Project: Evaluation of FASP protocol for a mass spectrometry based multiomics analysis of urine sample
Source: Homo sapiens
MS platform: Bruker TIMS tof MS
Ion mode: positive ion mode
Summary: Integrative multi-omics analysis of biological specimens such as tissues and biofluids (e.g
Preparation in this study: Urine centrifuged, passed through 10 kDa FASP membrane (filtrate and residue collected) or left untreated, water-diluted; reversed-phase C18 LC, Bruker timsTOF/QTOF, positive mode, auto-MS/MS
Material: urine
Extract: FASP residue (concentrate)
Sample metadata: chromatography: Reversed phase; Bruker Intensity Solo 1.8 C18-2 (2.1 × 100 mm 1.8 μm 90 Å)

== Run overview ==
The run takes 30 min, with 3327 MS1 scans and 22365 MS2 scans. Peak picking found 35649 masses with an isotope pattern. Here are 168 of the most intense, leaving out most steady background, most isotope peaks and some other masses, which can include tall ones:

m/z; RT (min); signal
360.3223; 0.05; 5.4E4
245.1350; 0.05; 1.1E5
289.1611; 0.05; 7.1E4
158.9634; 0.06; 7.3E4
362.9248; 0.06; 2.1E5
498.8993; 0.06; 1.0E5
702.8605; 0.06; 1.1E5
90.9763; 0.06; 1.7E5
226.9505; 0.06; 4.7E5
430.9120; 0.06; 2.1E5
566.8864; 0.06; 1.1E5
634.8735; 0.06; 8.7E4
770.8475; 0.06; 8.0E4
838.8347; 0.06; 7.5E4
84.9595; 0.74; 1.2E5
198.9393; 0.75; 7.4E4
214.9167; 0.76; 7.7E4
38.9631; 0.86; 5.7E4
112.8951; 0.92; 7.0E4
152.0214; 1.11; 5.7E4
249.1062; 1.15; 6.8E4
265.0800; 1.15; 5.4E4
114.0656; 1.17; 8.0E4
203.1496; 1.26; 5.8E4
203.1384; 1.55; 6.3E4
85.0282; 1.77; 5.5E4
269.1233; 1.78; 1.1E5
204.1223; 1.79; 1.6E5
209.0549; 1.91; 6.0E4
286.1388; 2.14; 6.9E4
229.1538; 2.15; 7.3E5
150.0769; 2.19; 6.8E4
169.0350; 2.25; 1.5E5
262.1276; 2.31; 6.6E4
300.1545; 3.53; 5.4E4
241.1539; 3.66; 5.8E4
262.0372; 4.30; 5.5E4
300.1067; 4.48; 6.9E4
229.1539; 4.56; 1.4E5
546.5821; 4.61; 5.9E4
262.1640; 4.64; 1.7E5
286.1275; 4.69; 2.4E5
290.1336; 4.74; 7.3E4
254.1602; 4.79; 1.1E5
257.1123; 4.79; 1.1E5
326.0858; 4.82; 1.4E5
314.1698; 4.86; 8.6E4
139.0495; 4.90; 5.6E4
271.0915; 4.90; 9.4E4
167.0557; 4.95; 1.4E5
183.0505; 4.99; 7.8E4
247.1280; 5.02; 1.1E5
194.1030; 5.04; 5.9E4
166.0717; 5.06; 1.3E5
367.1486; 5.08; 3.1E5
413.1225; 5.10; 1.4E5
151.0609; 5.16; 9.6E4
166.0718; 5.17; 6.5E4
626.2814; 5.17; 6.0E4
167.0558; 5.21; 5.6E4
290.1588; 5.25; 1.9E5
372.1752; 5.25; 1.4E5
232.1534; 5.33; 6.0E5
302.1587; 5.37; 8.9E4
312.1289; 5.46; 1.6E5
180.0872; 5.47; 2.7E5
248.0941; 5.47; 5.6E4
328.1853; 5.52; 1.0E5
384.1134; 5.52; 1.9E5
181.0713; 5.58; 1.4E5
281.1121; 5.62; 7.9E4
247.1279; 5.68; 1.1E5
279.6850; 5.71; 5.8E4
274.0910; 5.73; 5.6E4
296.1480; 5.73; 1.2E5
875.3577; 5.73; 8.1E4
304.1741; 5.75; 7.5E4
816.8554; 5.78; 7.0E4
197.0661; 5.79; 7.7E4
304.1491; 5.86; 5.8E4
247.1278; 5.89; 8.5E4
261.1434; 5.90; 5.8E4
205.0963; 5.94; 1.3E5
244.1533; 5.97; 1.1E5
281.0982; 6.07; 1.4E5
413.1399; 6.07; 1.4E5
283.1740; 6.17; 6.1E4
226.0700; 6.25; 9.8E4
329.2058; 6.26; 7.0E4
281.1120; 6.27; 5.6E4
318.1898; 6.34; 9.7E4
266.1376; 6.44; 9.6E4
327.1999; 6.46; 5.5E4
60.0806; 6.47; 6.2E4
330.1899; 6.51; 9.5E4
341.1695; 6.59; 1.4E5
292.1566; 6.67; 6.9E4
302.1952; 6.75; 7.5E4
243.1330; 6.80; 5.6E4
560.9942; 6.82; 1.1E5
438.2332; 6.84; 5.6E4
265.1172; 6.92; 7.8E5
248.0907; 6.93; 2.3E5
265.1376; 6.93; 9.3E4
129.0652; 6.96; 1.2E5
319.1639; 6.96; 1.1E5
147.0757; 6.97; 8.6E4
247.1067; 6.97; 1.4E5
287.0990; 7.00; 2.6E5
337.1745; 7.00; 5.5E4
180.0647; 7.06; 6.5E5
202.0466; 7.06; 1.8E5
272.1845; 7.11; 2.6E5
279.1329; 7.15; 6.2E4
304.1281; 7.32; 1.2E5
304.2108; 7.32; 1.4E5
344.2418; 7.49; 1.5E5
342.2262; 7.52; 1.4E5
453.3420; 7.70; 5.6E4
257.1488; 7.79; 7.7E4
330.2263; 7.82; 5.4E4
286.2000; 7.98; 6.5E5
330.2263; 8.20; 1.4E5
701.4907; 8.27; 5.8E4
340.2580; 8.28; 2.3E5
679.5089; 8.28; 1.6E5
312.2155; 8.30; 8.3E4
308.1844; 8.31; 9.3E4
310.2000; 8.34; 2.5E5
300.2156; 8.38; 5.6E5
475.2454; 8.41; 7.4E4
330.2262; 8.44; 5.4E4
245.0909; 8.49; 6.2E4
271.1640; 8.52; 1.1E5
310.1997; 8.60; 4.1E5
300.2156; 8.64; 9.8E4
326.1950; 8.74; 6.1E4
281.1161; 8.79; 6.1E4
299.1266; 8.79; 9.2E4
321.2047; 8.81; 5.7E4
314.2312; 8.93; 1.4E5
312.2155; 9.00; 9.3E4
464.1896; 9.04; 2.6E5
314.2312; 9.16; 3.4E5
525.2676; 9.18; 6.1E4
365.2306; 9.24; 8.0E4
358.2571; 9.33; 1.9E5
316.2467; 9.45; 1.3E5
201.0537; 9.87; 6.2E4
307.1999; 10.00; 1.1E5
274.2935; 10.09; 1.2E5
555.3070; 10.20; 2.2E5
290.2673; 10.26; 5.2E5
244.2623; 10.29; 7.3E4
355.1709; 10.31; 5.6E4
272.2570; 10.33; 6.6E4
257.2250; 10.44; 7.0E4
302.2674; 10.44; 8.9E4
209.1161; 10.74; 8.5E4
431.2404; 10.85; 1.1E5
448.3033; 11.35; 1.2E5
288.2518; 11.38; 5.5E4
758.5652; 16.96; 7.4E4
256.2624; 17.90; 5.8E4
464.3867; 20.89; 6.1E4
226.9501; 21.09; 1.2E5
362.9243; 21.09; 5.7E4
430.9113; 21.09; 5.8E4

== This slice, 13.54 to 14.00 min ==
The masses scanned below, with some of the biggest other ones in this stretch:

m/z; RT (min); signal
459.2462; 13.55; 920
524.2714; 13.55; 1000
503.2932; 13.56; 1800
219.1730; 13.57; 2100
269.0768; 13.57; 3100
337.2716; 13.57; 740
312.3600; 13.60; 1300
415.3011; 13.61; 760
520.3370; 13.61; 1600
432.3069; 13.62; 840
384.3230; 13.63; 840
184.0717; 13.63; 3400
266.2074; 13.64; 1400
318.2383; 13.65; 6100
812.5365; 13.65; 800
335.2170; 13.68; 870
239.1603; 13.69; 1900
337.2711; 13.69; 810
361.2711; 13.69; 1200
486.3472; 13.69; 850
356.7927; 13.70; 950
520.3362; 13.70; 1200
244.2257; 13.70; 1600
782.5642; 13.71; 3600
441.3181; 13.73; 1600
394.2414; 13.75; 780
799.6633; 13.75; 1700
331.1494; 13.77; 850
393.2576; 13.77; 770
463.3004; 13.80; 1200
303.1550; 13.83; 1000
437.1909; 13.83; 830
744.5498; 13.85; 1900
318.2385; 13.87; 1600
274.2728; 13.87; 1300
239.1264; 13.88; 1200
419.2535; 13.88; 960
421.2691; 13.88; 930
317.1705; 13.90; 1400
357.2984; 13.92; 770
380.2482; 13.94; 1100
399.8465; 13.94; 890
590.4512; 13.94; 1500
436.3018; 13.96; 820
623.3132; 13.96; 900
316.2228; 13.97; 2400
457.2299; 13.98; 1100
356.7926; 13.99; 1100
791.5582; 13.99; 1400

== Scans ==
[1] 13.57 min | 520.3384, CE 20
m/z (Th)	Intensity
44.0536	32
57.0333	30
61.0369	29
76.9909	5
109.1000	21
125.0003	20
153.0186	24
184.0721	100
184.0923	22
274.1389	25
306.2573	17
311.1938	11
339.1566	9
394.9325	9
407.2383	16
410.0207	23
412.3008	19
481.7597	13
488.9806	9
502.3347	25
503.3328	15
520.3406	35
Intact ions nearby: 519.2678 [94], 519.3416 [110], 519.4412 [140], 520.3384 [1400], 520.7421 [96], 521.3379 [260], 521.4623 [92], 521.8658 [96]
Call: Fragment formulas: 184.0721 C5H15NO4P+, 153.0186 C7H5O4+, 57.0333 C3H5O+. Ion formula probably C26H51NO7P+.

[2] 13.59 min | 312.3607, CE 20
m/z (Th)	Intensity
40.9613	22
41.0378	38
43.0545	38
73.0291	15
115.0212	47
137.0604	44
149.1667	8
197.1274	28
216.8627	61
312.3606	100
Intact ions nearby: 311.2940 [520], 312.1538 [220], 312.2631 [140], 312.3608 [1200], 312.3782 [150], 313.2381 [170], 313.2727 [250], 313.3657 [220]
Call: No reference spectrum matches. No confident formula. Fragments with one fitting formula: 43.0545 C3H7+, 41.0378 C3H5+.

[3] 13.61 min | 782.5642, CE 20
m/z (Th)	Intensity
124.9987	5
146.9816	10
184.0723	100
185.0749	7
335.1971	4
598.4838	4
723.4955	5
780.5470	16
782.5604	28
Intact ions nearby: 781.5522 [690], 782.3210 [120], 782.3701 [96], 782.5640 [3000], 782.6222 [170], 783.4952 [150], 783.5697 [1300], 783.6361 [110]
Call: Assigned ions: 723.4955 C41H72O8P+, 335.1971 C16H32O5P+, 184.0723 C5H15NO4P+, 124.9987 C2H6O4P+. Ion formula probably C44H81NO8P+. Confidence 0.70. Class: Glycerophospholipids.

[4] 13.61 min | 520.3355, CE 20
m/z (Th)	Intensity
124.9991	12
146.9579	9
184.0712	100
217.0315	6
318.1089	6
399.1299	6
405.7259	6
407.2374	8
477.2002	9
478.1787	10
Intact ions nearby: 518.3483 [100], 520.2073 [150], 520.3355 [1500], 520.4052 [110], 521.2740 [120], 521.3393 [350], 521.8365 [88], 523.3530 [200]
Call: Ion formula probably C26H51NO7P+. A better scan would help confirm this.

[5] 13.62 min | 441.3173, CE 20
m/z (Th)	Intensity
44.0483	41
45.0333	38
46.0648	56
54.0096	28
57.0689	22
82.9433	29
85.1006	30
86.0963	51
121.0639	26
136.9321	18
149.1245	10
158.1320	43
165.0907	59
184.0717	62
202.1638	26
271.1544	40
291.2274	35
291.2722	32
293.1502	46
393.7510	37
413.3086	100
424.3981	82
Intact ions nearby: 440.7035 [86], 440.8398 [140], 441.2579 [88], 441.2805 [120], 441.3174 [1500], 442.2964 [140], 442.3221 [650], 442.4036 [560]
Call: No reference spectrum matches. No confident formula. Fragments with one fitting formula: 165.0907 C10H13O2+, 86.0963 C5H12N+, 85.1006 C6H13+, 46.0648 C2H8N+, 45.0333 C2H5O+.

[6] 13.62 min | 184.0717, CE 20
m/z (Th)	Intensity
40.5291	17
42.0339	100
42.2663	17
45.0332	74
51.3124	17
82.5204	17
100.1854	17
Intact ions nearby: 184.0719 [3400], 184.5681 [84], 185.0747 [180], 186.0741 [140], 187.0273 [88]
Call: The ion is C5H15NO4P+. May be an in-source fragment. Confidence 0.93.

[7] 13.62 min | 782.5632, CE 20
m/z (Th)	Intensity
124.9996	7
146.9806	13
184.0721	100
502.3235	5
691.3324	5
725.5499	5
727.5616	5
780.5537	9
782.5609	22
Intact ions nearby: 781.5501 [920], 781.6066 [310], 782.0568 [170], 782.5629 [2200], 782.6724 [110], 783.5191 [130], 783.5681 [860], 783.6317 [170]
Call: Assigned ions: 727.5616 C42H80O7P+, 184.0721 C5H15NO4P+, 124.9996 C2H6O4P+. Ion formula probably C44H81NO8P+. Confidence 0.70. Class: Glycerophospholipids.

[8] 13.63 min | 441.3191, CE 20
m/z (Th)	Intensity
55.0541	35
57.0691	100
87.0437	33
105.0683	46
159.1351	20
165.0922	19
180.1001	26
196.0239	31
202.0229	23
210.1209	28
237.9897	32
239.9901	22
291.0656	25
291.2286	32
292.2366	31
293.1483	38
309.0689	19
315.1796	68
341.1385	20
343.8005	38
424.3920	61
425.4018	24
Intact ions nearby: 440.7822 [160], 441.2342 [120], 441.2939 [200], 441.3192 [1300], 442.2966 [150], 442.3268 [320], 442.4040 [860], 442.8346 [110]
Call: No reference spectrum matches. No confident formula. Fragments with one fitting formula: 87.0437 C4H7O2+, 57.0691 C4H9+, 55.0541 C4H7+.

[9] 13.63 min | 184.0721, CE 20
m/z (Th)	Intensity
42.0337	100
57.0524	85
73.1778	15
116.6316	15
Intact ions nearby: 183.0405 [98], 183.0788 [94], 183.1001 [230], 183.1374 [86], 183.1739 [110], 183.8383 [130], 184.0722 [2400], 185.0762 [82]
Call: The ion is C5H15NO4P+. May be an in-source fragment. Some main peaks are unassigned, so the spectrum may be mixed.

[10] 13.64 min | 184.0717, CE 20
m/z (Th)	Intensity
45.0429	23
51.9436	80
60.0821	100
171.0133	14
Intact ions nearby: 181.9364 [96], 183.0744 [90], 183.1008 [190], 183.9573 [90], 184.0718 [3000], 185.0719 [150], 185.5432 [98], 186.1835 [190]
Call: Ion formula probably C5H15NO4P+. May be an in-source fragment. Some main peaks are unassigned, so the spectrum may be mixed.

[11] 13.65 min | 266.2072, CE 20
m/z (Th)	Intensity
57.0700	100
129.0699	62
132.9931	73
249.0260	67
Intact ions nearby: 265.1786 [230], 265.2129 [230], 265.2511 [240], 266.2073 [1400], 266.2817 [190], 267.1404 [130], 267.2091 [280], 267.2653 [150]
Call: The ion is C14H29NNaO2+. This ion alone may not settle the call.

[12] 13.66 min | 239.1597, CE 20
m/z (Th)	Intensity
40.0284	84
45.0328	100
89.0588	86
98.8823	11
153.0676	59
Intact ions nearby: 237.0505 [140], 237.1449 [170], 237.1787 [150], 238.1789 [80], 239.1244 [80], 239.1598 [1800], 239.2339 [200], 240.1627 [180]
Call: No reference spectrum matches. No confident formula. Fragments with one fitting formula: 89.0588 C4H9O2+, 45.0328 C2H5O+. Commonly read as 89.0588 (polyethylene glycol unit), though other structures fit.

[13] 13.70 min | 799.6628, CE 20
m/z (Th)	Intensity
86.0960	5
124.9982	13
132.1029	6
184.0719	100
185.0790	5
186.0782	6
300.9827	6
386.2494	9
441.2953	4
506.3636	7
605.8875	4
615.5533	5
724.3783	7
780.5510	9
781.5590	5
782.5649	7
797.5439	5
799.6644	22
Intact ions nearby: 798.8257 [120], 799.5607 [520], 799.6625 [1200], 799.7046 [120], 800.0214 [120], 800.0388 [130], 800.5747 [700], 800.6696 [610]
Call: [M+H]+ of SM 41:2;O2, C46H91N2O6P. Confidence 0.93.

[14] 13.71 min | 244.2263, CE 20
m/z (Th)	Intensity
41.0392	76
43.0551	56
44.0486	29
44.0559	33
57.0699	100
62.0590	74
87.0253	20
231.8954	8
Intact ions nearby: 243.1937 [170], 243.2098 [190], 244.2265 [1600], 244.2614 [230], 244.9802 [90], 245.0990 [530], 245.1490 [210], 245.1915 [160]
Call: Peaks explained: 62.0590 C2H8NO+, 57.0699 C4H9+, 44.0486 C2H6N+, 41.0392 C3H5+. Fragments are those of a N-acylethanolamine. Mass fits NAE 12:0, C14H29NO2, as [M+H]+. The spectrum gives chain length, not branching or attachment site.

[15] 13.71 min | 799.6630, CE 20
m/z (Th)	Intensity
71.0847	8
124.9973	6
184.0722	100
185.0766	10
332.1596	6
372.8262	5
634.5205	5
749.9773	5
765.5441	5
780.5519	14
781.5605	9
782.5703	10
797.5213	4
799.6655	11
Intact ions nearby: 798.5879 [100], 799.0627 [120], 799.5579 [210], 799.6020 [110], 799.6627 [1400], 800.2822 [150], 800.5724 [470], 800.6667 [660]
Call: Fragment formulas: 184.0722 C5H15NO4P+, 71.0847 C5H11+. sphingomyelin; SM 41:2;O2; C46H91N2O6P; [M+H]+. Only the total of carbons and double bonds is known.

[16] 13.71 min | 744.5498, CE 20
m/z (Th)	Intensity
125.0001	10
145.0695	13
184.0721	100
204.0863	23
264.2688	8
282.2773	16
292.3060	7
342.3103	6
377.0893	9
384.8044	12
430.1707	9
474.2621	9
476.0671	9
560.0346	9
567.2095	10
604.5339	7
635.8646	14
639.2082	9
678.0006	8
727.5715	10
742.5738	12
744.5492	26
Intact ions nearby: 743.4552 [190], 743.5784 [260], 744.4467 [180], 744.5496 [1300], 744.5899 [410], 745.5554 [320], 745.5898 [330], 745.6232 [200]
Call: Fragments: 282.2773 C18H36NO+, 204.0863 C8H14NO5+, 184.0721 C5H15NO4P+. The ion is C41H79NO8P+. Confidence 0.92. Class: Glycerophospholipids.

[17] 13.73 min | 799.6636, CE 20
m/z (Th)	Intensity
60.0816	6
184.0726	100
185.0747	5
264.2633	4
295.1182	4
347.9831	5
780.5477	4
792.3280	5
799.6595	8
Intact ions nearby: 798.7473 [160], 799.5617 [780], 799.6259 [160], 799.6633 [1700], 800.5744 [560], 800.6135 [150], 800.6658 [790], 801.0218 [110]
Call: Lipid: SM 41:2;O2 (C46H91N2O6P, [M+H]+). Sum composition; the individual chains are not resolved.

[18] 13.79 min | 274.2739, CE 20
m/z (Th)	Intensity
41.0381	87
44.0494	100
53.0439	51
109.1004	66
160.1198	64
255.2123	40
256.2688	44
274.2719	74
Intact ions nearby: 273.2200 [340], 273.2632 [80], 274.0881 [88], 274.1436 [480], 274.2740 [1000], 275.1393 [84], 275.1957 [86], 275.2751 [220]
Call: The ion is C16H36NO2+. A better scan would help confirm this. Confidence 0.91.

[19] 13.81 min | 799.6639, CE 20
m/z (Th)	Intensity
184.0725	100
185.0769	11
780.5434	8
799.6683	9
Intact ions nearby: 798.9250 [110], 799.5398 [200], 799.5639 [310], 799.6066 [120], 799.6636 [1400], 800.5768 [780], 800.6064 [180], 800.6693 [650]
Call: Level 3: SM 41:2;O2 | C46H91N2O6P | [M+H]+.

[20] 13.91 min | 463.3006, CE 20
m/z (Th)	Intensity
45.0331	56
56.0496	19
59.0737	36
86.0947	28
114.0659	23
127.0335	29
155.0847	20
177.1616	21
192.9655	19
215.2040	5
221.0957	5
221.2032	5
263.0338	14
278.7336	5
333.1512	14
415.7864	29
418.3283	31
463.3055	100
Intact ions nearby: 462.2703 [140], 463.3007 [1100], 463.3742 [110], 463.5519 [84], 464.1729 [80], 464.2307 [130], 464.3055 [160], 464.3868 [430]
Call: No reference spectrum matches. No confident formula. Fragments with one fitting formula: 155.0847 C12H11+, 114.0659 C4H8N3O+, 56.0496 C3H6N+, 45.0331 C2H5O+.

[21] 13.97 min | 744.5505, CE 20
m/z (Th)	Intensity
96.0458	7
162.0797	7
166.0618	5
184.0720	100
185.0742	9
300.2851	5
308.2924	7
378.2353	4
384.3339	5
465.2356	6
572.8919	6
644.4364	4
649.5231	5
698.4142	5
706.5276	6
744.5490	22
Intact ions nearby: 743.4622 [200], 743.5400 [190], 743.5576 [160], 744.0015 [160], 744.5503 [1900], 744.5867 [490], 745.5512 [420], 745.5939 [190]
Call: Ion formula probably C41H79NO8P+. Confidence 0.90. Class: Glycerophospholipids.

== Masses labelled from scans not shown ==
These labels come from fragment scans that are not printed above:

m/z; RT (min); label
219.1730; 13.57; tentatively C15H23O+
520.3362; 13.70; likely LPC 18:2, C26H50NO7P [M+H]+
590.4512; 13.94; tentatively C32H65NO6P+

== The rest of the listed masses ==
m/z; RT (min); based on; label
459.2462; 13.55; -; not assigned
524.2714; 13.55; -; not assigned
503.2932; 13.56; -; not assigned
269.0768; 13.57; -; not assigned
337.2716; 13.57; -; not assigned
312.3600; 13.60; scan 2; not assigned
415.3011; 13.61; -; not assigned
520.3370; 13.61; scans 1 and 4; tentatively C26H51NO7P+
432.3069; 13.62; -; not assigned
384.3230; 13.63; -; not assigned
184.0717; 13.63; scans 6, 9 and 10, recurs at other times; probably C5H15NO4P+ (perhaps background, or a peak's tail)
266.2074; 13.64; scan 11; probably C14H29NNaO2+
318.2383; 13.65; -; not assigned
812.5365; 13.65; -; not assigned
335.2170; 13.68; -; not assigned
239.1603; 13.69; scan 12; not assigned
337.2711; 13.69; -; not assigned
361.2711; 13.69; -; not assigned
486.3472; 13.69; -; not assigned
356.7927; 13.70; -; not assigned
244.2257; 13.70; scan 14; NAE 12:0, C14H29NO2 [M+H]+
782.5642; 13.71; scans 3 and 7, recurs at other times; tentatively C44H81NO8P+ (perhaps background, or a peak's tail)
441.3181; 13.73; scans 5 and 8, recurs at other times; not assigned (perhaps background, or a peak's tail)
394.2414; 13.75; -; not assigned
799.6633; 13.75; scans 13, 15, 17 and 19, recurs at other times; SM 41:2;O2, C46H91N2O6P [M+H]+ (perhaps background, or a peak's tail)
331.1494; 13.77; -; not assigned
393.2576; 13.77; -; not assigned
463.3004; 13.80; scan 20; not assigned
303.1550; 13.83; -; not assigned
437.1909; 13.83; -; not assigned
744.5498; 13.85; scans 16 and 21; C41H79NO8P+
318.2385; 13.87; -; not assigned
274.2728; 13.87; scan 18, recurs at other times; probably C16H36NO2+ (perhaps background, or a peak's tail)
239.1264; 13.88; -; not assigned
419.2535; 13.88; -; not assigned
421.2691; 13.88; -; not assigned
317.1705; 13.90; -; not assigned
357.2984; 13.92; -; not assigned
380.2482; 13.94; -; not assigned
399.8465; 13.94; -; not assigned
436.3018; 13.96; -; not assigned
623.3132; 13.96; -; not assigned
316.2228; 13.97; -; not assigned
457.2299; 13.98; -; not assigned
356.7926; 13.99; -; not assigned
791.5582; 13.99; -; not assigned